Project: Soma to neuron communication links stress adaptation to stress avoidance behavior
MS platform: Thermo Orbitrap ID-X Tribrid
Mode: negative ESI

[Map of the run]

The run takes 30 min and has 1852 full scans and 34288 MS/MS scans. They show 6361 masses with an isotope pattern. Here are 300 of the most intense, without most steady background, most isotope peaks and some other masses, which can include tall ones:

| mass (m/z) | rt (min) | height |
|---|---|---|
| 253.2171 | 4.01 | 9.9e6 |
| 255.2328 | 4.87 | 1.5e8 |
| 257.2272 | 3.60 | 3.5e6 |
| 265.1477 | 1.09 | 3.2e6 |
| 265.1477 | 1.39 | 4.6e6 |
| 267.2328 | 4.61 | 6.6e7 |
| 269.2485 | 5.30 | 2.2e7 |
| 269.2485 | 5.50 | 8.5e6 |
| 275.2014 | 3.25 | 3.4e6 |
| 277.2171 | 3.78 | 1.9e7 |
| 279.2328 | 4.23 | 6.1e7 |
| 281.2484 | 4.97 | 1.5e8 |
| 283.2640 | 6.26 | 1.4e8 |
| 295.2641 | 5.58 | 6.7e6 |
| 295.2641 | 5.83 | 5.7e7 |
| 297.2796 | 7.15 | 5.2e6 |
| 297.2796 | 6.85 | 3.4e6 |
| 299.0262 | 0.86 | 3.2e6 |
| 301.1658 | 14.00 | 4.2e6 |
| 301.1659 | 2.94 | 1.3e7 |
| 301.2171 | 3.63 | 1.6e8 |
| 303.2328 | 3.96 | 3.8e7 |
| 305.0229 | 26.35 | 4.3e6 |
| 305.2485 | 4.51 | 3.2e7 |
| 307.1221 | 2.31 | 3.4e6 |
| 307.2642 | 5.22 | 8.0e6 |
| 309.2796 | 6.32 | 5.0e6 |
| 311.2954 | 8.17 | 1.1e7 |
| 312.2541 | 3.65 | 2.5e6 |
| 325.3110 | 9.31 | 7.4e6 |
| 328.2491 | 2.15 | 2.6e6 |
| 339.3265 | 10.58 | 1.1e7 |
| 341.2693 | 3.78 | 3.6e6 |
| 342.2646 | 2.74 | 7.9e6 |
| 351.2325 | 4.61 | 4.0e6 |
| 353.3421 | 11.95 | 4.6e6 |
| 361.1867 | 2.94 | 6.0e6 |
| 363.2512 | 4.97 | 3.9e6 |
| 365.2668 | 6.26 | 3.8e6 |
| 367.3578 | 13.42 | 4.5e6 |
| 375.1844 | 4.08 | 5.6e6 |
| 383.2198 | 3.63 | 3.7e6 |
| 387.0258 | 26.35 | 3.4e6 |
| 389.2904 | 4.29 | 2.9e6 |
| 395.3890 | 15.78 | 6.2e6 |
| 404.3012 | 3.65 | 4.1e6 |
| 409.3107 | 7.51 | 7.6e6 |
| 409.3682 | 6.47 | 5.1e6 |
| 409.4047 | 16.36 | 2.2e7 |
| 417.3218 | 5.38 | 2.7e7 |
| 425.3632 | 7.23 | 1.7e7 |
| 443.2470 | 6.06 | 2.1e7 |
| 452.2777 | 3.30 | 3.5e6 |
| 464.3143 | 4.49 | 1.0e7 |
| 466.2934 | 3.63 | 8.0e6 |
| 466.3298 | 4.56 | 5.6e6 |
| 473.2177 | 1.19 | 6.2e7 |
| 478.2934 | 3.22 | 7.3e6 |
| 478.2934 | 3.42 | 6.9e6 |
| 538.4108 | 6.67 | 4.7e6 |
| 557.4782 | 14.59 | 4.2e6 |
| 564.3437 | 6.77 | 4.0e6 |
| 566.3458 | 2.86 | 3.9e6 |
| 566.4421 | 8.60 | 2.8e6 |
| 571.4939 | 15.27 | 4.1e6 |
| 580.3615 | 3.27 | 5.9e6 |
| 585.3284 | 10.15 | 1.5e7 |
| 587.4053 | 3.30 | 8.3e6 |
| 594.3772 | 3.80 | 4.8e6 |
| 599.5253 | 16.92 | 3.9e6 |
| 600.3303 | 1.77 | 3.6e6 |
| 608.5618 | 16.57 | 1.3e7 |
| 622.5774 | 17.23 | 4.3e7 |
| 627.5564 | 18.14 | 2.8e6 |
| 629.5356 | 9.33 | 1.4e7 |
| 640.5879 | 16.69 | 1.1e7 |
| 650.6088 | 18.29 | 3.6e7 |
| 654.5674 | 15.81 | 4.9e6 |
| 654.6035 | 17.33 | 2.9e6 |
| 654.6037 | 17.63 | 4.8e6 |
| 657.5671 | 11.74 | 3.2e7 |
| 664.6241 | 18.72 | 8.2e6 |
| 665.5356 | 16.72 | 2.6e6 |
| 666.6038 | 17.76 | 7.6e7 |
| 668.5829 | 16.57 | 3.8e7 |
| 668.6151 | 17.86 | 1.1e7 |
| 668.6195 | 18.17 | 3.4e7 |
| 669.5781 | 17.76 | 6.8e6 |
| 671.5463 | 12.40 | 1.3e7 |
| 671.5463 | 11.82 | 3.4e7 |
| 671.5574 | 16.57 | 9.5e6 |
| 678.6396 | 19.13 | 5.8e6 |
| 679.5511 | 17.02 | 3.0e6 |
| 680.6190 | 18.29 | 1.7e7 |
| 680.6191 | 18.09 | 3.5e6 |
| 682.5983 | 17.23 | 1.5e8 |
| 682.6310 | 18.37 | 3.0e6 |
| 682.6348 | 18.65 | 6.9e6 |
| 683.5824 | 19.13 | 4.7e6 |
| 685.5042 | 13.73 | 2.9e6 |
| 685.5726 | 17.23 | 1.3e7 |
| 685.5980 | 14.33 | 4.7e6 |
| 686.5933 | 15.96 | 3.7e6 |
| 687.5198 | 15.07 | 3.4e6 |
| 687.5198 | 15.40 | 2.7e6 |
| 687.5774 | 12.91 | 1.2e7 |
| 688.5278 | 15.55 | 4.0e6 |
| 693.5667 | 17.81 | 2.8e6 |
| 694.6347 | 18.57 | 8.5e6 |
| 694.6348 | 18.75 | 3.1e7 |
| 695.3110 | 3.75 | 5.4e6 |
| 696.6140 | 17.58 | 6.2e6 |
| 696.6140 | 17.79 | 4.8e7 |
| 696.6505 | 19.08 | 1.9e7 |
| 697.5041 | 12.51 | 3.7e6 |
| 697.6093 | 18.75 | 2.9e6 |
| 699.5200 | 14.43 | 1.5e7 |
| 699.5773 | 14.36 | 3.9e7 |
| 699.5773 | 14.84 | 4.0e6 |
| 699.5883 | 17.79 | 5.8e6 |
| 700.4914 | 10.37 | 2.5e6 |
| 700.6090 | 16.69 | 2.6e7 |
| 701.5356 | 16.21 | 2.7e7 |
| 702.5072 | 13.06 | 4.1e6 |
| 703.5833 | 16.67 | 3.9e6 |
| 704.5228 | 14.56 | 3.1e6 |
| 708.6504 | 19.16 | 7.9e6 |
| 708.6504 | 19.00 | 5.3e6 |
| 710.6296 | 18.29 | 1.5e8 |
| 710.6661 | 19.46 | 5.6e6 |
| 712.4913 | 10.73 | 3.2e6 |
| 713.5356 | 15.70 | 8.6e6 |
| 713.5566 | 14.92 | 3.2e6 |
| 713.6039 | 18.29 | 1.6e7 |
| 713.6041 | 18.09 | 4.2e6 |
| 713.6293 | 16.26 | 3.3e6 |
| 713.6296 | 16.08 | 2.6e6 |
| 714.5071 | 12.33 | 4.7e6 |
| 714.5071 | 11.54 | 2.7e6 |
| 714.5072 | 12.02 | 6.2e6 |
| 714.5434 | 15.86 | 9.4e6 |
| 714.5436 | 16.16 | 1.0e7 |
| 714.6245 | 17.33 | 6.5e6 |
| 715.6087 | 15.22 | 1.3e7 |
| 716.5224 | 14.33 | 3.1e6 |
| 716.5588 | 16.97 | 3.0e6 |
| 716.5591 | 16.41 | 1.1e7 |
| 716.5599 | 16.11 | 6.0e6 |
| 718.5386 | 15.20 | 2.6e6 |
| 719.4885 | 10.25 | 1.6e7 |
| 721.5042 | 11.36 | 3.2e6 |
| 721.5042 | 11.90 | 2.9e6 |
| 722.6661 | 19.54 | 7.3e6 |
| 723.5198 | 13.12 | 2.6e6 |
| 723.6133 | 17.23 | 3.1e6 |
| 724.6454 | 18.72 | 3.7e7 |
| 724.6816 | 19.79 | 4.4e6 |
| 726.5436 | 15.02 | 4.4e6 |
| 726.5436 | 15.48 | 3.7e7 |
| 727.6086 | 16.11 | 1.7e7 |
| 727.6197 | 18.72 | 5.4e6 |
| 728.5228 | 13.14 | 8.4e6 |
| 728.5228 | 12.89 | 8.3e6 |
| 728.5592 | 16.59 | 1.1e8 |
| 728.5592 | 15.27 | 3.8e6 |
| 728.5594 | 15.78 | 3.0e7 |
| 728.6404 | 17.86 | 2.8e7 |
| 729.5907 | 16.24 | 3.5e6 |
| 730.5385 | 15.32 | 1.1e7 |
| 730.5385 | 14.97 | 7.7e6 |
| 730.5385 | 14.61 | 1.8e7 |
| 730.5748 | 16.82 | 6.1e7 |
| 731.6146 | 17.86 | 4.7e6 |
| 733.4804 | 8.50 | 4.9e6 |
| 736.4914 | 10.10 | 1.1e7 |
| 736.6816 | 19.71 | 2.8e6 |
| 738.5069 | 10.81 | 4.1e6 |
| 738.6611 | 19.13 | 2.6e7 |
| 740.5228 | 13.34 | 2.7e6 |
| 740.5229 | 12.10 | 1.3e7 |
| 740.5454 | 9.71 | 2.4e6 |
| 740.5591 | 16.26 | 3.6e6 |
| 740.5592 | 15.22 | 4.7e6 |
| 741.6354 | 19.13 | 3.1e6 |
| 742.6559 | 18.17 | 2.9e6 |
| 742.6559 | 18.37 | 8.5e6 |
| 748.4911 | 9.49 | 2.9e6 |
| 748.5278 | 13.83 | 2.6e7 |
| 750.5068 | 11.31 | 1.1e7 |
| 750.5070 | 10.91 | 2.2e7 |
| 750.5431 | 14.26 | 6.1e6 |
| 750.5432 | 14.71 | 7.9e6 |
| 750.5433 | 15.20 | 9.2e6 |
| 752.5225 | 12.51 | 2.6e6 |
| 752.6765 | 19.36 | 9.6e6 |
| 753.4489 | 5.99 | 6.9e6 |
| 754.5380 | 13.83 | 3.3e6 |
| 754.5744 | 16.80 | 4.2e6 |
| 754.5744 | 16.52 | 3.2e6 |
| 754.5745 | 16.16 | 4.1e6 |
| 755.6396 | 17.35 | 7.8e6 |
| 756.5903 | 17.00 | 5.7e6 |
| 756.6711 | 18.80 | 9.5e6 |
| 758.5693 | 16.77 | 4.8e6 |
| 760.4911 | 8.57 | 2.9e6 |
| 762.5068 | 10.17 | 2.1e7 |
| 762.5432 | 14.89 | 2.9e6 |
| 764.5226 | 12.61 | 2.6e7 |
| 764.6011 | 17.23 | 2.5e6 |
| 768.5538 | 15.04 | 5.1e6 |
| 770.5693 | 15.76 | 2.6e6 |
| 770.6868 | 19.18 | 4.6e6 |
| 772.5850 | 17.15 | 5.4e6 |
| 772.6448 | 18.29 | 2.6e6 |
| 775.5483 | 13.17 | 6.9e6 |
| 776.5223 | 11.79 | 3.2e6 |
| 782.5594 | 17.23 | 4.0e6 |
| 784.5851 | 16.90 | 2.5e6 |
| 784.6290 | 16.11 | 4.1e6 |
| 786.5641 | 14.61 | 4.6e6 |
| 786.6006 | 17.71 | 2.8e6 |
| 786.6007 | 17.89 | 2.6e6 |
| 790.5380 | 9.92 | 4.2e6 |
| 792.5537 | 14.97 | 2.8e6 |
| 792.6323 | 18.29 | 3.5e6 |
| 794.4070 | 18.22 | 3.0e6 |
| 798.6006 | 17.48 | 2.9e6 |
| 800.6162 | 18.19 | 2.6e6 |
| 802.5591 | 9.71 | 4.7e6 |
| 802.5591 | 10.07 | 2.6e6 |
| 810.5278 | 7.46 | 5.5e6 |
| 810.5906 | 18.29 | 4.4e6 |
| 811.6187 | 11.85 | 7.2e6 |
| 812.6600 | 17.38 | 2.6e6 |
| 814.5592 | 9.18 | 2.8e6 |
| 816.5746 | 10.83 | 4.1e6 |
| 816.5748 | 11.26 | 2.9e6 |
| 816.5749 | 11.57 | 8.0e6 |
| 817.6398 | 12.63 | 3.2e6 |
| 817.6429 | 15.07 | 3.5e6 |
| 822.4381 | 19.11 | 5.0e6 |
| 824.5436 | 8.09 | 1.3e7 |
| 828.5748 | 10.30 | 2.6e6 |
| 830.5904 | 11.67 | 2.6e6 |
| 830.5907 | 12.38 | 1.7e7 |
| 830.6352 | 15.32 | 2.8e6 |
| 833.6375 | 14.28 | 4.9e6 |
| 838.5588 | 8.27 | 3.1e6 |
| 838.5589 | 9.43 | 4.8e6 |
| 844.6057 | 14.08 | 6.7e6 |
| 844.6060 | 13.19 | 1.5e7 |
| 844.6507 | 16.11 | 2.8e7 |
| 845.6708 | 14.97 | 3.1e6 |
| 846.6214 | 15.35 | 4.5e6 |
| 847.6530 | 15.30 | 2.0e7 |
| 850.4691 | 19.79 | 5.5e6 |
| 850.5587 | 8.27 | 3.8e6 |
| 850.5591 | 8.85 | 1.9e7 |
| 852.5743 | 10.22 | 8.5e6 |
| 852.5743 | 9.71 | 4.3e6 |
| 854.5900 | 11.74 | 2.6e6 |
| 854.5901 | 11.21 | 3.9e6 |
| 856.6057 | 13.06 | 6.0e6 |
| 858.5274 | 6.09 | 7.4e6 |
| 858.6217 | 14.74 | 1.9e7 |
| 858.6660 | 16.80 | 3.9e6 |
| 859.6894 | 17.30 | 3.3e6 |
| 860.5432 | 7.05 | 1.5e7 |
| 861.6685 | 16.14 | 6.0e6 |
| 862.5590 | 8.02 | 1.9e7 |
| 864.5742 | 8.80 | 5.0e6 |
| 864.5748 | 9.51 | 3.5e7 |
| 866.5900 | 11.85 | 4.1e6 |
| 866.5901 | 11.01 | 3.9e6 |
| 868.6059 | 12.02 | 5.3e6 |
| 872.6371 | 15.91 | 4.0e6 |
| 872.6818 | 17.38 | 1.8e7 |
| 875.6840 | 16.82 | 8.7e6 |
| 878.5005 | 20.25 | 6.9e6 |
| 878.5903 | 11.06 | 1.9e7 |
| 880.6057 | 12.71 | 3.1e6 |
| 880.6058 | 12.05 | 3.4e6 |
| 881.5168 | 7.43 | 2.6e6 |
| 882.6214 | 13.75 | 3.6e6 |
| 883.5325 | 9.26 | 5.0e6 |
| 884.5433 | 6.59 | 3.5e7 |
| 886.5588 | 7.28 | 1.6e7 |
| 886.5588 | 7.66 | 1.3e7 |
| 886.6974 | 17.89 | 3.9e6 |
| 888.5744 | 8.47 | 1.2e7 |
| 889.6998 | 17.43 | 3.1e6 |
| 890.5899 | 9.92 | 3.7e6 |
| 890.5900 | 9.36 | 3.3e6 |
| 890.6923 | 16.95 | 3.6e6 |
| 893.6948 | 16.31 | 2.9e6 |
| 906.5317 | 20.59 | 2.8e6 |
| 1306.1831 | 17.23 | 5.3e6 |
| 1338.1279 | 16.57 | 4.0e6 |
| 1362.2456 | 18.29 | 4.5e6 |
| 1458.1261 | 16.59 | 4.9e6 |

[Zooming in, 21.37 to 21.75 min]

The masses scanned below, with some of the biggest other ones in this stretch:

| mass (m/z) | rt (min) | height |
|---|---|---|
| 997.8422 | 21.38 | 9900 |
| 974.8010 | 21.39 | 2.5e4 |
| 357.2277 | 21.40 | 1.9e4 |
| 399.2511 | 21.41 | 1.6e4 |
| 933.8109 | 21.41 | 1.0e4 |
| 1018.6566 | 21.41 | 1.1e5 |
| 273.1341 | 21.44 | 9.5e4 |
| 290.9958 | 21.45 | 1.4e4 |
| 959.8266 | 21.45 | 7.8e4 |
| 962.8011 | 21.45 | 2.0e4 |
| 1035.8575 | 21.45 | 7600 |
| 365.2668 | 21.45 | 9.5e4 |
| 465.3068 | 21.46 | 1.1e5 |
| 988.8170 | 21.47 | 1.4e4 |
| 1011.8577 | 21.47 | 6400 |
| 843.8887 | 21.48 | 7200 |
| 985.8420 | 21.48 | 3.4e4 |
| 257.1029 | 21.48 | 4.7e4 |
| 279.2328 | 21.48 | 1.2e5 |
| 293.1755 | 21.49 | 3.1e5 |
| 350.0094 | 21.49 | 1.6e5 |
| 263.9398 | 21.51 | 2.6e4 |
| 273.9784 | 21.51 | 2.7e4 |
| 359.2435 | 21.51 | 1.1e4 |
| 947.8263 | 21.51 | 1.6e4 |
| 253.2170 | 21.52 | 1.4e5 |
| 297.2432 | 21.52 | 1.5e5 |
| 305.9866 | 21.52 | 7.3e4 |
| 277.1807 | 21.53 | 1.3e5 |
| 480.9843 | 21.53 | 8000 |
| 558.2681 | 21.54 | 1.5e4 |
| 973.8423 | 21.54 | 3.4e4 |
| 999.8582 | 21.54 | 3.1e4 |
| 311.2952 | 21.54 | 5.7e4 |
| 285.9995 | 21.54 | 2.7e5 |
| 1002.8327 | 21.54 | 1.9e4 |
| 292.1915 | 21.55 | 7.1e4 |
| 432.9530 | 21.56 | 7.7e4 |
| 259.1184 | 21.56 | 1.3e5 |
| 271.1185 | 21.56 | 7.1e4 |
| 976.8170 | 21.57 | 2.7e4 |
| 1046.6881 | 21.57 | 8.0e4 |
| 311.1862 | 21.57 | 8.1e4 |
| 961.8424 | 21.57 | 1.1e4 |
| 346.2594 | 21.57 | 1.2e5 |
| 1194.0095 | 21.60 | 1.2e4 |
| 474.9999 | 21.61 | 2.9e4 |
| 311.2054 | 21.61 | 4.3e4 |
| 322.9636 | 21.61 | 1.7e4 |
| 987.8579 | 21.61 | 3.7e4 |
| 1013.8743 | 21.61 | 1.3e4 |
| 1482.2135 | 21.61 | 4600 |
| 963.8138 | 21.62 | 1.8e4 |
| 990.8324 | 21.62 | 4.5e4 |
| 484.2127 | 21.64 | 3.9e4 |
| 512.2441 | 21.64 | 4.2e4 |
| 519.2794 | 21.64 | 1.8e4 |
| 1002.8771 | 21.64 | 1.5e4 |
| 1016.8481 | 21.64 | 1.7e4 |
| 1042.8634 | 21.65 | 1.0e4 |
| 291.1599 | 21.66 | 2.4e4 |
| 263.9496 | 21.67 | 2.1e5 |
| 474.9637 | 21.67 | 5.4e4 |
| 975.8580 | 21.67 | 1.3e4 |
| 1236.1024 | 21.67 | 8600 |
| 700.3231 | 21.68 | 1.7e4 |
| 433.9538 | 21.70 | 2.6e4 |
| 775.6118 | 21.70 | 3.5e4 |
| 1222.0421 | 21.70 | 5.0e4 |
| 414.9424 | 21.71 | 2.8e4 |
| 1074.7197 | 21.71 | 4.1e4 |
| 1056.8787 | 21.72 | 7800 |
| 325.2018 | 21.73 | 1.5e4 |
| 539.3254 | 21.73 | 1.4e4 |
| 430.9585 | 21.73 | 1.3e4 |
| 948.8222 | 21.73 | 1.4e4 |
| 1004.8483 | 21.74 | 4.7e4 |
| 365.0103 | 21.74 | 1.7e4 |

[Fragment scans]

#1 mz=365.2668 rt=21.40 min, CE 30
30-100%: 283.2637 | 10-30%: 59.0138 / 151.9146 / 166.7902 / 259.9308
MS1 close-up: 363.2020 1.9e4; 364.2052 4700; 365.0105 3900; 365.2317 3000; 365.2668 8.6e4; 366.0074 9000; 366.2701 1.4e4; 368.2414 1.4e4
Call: Tentative composition C20H38NaO4-. This ion alone may not settle the call.
Assigned peaks: 283.2637: C18H35O2- (C2H3NaO2 lost) | 59.0138: C2H3O2-

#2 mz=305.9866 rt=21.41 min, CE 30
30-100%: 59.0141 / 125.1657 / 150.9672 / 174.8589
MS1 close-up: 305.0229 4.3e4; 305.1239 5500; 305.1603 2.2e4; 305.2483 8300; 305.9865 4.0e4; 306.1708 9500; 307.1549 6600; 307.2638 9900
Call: Reads as inorganic or metal-containing ion. A better scan would help confirm this.

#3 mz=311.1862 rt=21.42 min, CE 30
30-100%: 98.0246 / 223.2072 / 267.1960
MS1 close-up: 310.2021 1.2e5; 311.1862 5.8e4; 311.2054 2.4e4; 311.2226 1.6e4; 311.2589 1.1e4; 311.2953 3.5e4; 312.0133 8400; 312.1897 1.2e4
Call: Likely formula C17H28O5 ([M-H]-, ion C17H27O5-). A better scan would help confirm this. The spectrum may be mixed.
Candidates for C17H28O5 [M-H]-, with the chance of each: 39% COC(C)(C)CCCC(C)CC=C(C(=O)O)C(C)=CC(=O)O | 3% 5-oxo-2-(1-oxododecan-2-yl)oxolane-2-carboxylic acid, CCCCCCCCCCC(C=O)C1(C(=O)O)CCC(=O)O1 | 58% other
Assigned peaks: 267.1960: C16H27O3- (CO2 lost) | 223.2072: C15H27O- (C2O4 lost)

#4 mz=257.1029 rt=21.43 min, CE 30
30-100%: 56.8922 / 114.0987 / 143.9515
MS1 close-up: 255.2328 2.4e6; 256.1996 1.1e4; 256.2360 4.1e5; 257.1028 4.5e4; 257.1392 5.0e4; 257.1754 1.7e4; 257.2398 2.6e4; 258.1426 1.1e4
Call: The ion is C12H17O6-. A better scan would help confirm this. The spectrum may be mixed.

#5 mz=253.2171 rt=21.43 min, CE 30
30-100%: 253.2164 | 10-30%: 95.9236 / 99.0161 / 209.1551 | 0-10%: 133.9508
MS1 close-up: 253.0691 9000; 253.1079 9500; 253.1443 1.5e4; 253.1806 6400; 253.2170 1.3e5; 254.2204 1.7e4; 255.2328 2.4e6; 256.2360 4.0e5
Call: Likely formula C16H30O2 ([M-H]-, ion C16H29O2-).

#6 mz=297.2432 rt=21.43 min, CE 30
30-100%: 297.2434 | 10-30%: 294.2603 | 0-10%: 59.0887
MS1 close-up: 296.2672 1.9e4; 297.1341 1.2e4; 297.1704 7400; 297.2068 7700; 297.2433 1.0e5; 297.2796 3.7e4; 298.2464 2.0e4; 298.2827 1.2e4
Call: Tentative composition C18H33O3-. A better scan would help confirm this.

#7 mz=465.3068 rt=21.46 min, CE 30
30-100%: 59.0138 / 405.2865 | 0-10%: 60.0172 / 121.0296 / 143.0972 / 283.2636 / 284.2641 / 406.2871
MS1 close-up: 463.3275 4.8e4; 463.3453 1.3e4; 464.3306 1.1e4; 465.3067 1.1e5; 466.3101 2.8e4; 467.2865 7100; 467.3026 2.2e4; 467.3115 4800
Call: Precursor loses C2H4O2 to 405.2865. Tentative formulas, best first: C23H45O9- 0.64; C24H49O4S2- 0.15. If C23H45O9-: assigned ions: 405.2865 C21H41O7-, 59.0138 C2H3O2-. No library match.

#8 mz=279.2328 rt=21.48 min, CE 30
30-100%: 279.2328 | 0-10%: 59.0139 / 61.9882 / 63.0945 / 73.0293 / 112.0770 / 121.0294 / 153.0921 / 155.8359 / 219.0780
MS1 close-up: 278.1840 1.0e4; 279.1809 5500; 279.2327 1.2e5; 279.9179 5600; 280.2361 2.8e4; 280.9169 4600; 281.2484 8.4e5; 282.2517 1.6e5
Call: The ion is C18H31O2-.

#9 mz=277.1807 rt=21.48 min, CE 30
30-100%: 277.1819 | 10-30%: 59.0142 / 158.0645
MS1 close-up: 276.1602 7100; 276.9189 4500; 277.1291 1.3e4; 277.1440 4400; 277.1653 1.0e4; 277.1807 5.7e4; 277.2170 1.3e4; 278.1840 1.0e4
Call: Tentative composition C17H25O3-. A better scan would help confirm this.
Candidates for C17H26O3 [M-H]-, with the chance of each: 20% Paradol, CCCCCCCC(=O)CCc1ccc(O)c(OC)c1 | 80% other
Assigned peaks: 277.1819: precursor | 59.0142: C2H3O2-

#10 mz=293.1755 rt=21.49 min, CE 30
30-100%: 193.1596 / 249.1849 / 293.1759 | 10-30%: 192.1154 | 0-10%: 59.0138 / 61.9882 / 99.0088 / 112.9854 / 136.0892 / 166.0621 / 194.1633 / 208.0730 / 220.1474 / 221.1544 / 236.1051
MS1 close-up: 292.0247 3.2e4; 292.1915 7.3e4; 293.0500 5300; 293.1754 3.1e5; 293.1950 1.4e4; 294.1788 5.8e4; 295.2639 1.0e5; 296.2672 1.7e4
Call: Likely formula C17H26O4 ([M-H]-, ion C17H25O4-).
Assigned peaks: 293.1759: precursor | 221.1544: C14H21O2- (C3H4O2 lost) | 193.1596: C13H21O- | 192.1154: C12H16O2-• | 59.0138: C2H3O2-

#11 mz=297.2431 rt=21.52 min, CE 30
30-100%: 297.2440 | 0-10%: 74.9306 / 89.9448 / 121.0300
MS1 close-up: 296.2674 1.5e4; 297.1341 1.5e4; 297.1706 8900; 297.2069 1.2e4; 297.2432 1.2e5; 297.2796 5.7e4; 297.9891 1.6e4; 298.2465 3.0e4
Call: Tentative composition C18H33O3-. The spectrum may be mixed.

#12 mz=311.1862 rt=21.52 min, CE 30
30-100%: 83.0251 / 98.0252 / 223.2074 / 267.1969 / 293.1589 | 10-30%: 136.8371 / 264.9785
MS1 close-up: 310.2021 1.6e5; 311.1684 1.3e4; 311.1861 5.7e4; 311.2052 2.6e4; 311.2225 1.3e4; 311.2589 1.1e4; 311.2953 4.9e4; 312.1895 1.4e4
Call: The ion is C17H27O5-. A better scan would help confirm this. The spectrum may be mixed.

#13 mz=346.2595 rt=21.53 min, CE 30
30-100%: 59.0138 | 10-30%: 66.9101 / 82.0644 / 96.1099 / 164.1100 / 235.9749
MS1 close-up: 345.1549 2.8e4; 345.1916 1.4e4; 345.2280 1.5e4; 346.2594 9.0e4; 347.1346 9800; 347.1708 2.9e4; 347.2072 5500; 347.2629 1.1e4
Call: The ion is C18H36NO5-. A better scan would help confirm this.
Assigned peaks: 59.0138: C2H3O2-

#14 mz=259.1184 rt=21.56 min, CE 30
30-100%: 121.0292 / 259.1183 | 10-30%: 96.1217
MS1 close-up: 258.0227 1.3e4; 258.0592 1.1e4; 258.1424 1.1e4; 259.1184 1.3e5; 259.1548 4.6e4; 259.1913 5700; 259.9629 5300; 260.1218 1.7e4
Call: The ion is C12H19O6-. A better scan would help confirm this.
Assigned peaks: 259.1183: precursor | 121.0292: C7H5O2-

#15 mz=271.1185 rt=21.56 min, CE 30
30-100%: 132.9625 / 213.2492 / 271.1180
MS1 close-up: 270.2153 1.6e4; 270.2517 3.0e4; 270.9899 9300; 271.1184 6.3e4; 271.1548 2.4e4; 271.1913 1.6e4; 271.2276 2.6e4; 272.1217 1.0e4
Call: The ion is C13H19O6-. A better scan would help confirm this. The spectrum may be mixed.

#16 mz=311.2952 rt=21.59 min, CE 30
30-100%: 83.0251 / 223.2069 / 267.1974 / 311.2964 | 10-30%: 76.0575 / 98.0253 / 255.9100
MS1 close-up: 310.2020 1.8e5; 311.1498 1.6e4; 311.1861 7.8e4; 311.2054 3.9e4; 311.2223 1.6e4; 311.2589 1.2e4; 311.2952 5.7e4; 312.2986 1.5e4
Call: Likely formula C20H40O2 ([M-H]-, ion C20H39O2-). The spectrum may be mixed.

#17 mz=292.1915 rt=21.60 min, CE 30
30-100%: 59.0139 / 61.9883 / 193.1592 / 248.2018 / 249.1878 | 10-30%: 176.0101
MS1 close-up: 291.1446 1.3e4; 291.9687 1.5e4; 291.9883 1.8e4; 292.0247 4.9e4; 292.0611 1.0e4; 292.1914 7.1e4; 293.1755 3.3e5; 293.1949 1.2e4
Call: Tentative composition C17H26NO3-. This ion alone may not settle the call. The spectrum may be mixed.
Assigned peaks: 248.2018: C16H26NO- (CO2 lost) | 193.1592: C13H21O- (C4H5NO2 lost) | 59.0139: C2H3O2-

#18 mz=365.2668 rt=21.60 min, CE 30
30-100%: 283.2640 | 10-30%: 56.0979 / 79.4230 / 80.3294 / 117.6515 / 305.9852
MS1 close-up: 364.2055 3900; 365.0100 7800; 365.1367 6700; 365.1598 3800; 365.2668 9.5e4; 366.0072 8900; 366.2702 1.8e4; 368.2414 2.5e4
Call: Tentative composition C20H38NaO4-. This ion alone may not settle the call.
Assigned peaks: 283.2640: C18H35O2- (C2H3NaO2 lost)

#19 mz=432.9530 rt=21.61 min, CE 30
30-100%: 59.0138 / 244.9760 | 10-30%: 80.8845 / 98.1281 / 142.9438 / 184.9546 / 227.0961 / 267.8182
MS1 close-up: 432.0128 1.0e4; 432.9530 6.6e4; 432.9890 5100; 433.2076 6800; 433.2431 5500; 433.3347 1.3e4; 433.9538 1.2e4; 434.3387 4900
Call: Reads as inorganic or metal-containing ion. A better scan would help confirm this.

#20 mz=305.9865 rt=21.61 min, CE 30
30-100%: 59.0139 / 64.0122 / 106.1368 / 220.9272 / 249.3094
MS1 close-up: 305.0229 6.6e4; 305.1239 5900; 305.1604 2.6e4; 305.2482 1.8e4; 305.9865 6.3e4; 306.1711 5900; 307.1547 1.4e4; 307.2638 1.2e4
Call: Reads as inorganic or metal-containing ion. A better scan would help confirm this.

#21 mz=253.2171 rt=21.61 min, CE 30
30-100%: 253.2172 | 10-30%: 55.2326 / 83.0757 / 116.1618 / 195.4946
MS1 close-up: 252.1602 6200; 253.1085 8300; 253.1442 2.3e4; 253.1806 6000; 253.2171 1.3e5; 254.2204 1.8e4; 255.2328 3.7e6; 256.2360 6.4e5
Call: Tentative composition C16H29O2-. A better scan would help confirm this.

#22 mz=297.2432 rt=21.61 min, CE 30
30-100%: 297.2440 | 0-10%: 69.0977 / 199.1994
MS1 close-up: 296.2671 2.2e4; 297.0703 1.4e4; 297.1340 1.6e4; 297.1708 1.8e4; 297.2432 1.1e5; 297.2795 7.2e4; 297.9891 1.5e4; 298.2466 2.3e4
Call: Tentative composition C18H33O3-. A better scan would help confirm this. The spectrum may be mixed.

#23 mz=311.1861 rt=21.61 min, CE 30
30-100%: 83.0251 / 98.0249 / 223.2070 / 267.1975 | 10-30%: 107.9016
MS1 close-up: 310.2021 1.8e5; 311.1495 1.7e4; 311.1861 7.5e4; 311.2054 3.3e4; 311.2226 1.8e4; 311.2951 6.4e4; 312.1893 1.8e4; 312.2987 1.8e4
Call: Tentative composition C17H27O5-. A better scan would help confirm this. The spectrum may be mixed.

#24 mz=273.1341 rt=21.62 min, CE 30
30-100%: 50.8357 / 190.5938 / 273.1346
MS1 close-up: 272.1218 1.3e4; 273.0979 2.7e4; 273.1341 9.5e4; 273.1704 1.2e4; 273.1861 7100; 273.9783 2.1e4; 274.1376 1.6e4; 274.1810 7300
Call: Tentative composition C13H21O6-. A better scan would help confirm this. Much of the strong signal is not assigned to this ion.

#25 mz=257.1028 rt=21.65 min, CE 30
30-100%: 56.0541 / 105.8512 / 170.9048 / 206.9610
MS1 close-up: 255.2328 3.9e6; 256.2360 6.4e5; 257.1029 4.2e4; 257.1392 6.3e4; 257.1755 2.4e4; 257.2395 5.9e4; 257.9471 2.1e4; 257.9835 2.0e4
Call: Tentative composition C12H17O6-. A better scan would help confirm this. The spectrum may be mixed.

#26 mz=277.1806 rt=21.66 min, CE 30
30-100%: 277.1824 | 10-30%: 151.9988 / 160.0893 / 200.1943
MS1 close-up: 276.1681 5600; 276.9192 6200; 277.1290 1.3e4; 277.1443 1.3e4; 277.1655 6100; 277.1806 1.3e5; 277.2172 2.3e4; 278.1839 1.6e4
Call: Tentative composition C17H25O3-.

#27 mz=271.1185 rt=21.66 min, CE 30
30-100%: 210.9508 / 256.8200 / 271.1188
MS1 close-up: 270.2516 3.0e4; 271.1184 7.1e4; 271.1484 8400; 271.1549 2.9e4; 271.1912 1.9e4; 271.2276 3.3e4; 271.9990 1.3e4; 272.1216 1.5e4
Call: The ion is C13H19O6-. A better scan would help confirm this. The spectrum may be mixed.

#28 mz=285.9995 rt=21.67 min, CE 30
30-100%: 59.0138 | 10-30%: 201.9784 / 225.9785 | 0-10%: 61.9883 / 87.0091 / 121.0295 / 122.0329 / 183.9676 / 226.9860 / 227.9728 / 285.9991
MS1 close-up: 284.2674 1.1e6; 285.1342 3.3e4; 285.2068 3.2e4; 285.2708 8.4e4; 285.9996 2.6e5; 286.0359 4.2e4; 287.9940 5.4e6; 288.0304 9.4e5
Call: Precursor loses C2H4O2 to 225.9785. Tentative formulas, best first: C6H10ClN3O6P- 0.12. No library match.

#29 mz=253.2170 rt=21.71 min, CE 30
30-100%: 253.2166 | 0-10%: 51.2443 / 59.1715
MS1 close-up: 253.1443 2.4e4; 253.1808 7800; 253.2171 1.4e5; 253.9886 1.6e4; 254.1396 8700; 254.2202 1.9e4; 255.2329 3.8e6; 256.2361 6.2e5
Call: Tentative composition C16H29O2-. A better scan would help confirm this.

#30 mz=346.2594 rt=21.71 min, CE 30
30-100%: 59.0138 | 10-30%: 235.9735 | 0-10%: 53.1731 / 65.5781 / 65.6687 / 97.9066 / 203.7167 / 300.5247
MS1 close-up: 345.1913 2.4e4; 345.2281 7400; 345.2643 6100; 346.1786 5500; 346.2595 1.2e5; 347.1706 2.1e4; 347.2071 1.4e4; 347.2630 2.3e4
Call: The ion is C18H36NO5-.
Assigned peaks: 59.0138: C2H3O2-

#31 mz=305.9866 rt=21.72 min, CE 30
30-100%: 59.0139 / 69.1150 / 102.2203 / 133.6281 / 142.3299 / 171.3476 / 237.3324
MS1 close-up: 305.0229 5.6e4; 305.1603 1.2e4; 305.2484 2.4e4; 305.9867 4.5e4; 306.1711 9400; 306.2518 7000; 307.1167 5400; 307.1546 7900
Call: Reads as inorganic or metal-containing ion. A better scan would help confirm this. The spectrum may be mixed.

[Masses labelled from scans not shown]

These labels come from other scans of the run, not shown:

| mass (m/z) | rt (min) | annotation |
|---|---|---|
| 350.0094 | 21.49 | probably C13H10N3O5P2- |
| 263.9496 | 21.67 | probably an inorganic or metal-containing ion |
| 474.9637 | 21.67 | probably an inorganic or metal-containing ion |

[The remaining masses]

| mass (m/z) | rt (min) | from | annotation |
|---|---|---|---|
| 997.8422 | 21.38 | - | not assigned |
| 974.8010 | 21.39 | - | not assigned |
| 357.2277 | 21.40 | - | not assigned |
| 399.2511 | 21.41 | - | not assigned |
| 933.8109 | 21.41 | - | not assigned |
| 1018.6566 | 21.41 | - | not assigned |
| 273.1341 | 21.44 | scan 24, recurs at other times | tentatively C13H21O6- (the spectrum may be mixed) (perhaps background, or a peak's tail) |
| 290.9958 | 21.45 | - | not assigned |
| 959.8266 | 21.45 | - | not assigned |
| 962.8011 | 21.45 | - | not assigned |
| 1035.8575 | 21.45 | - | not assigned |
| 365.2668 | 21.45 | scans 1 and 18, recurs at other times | tentatively C20H38NaO4- (perhaps background, or a peak's tail) |
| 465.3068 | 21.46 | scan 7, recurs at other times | not assigned (perhaps background, or a peak's tail) |
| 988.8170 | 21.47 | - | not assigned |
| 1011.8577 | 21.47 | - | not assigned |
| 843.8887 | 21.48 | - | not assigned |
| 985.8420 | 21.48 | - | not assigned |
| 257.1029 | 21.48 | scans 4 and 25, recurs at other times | probably C12H17O6- (the spectrum may be mixed) (perhaps background, or a peak's tail) |
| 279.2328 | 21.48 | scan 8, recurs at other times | probably C18H31O2- (perhaps background, or a peak's tail) |
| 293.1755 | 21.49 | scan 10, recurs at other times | probably C17H26O4 [M-H]- (perhaps background, or a peak's tail) |
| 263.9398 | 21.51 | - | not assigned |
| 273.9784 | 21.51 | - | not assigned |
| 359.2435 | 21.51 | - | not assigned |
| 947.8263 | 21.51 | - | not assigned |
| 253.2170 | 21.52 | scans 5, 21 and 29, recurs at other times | probably C16H30O2 [M-H]- (perhaps background, or a peak's tail) |
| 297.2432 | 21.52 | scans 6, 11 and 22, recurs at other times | tentatively C18H33O3- (perhaps background, or a peak's tail) |
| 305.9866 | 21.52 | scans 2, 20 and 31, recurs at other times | probably an inorganic or metal-containing ion (perhaps background, or a peak's tail) |
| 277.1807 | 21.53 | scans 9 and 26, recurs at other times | tentatively C17H25O3- (perhaps background, or a peak's tail) |
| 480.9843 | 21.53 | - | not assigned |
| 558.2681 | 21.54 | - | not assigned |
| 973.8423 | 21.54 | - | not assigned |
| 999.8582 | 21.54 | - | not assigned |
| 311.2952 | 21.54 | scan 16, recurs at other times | probably C20H40O2 [M-H]- (the spectrum may be mixed) (perhaps background, or a peak's tail) |
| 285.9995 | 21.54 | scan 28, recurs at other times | not assigned (perhaps background, or a peak's tail) |
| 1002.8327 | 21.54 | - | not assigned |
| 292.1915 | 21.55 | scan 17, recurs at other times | tentatively C17H26NO3- (the spectrum may be mixed) (perhaps background, or a peak's tail) |
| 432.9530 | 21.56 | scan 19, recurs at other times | probably an inorganic or metal-containing ion (perhaps background, or a peak's tail) |
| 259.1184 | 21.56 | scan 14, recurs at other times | probably C12H19O6- (perhaps background, or a peak's tail) |
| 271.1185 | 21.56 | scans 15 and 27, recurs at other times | probably C13H19O6- (the spectrum may be mixed) (perhaps background, or a peak's tail) |
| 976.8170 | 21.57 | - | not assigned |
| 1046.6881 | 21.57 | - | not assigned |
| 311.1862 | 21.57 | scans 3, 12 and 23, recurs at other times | probably C17H28O5 [M-H]- (the spectrum may be mixed) (perhaps background, or a peak's tail) |
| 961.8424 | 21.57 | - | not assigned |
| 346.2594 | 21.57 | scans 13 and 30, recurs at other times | probably C18H36NO5- (perhaps background, or a peak's tail) |
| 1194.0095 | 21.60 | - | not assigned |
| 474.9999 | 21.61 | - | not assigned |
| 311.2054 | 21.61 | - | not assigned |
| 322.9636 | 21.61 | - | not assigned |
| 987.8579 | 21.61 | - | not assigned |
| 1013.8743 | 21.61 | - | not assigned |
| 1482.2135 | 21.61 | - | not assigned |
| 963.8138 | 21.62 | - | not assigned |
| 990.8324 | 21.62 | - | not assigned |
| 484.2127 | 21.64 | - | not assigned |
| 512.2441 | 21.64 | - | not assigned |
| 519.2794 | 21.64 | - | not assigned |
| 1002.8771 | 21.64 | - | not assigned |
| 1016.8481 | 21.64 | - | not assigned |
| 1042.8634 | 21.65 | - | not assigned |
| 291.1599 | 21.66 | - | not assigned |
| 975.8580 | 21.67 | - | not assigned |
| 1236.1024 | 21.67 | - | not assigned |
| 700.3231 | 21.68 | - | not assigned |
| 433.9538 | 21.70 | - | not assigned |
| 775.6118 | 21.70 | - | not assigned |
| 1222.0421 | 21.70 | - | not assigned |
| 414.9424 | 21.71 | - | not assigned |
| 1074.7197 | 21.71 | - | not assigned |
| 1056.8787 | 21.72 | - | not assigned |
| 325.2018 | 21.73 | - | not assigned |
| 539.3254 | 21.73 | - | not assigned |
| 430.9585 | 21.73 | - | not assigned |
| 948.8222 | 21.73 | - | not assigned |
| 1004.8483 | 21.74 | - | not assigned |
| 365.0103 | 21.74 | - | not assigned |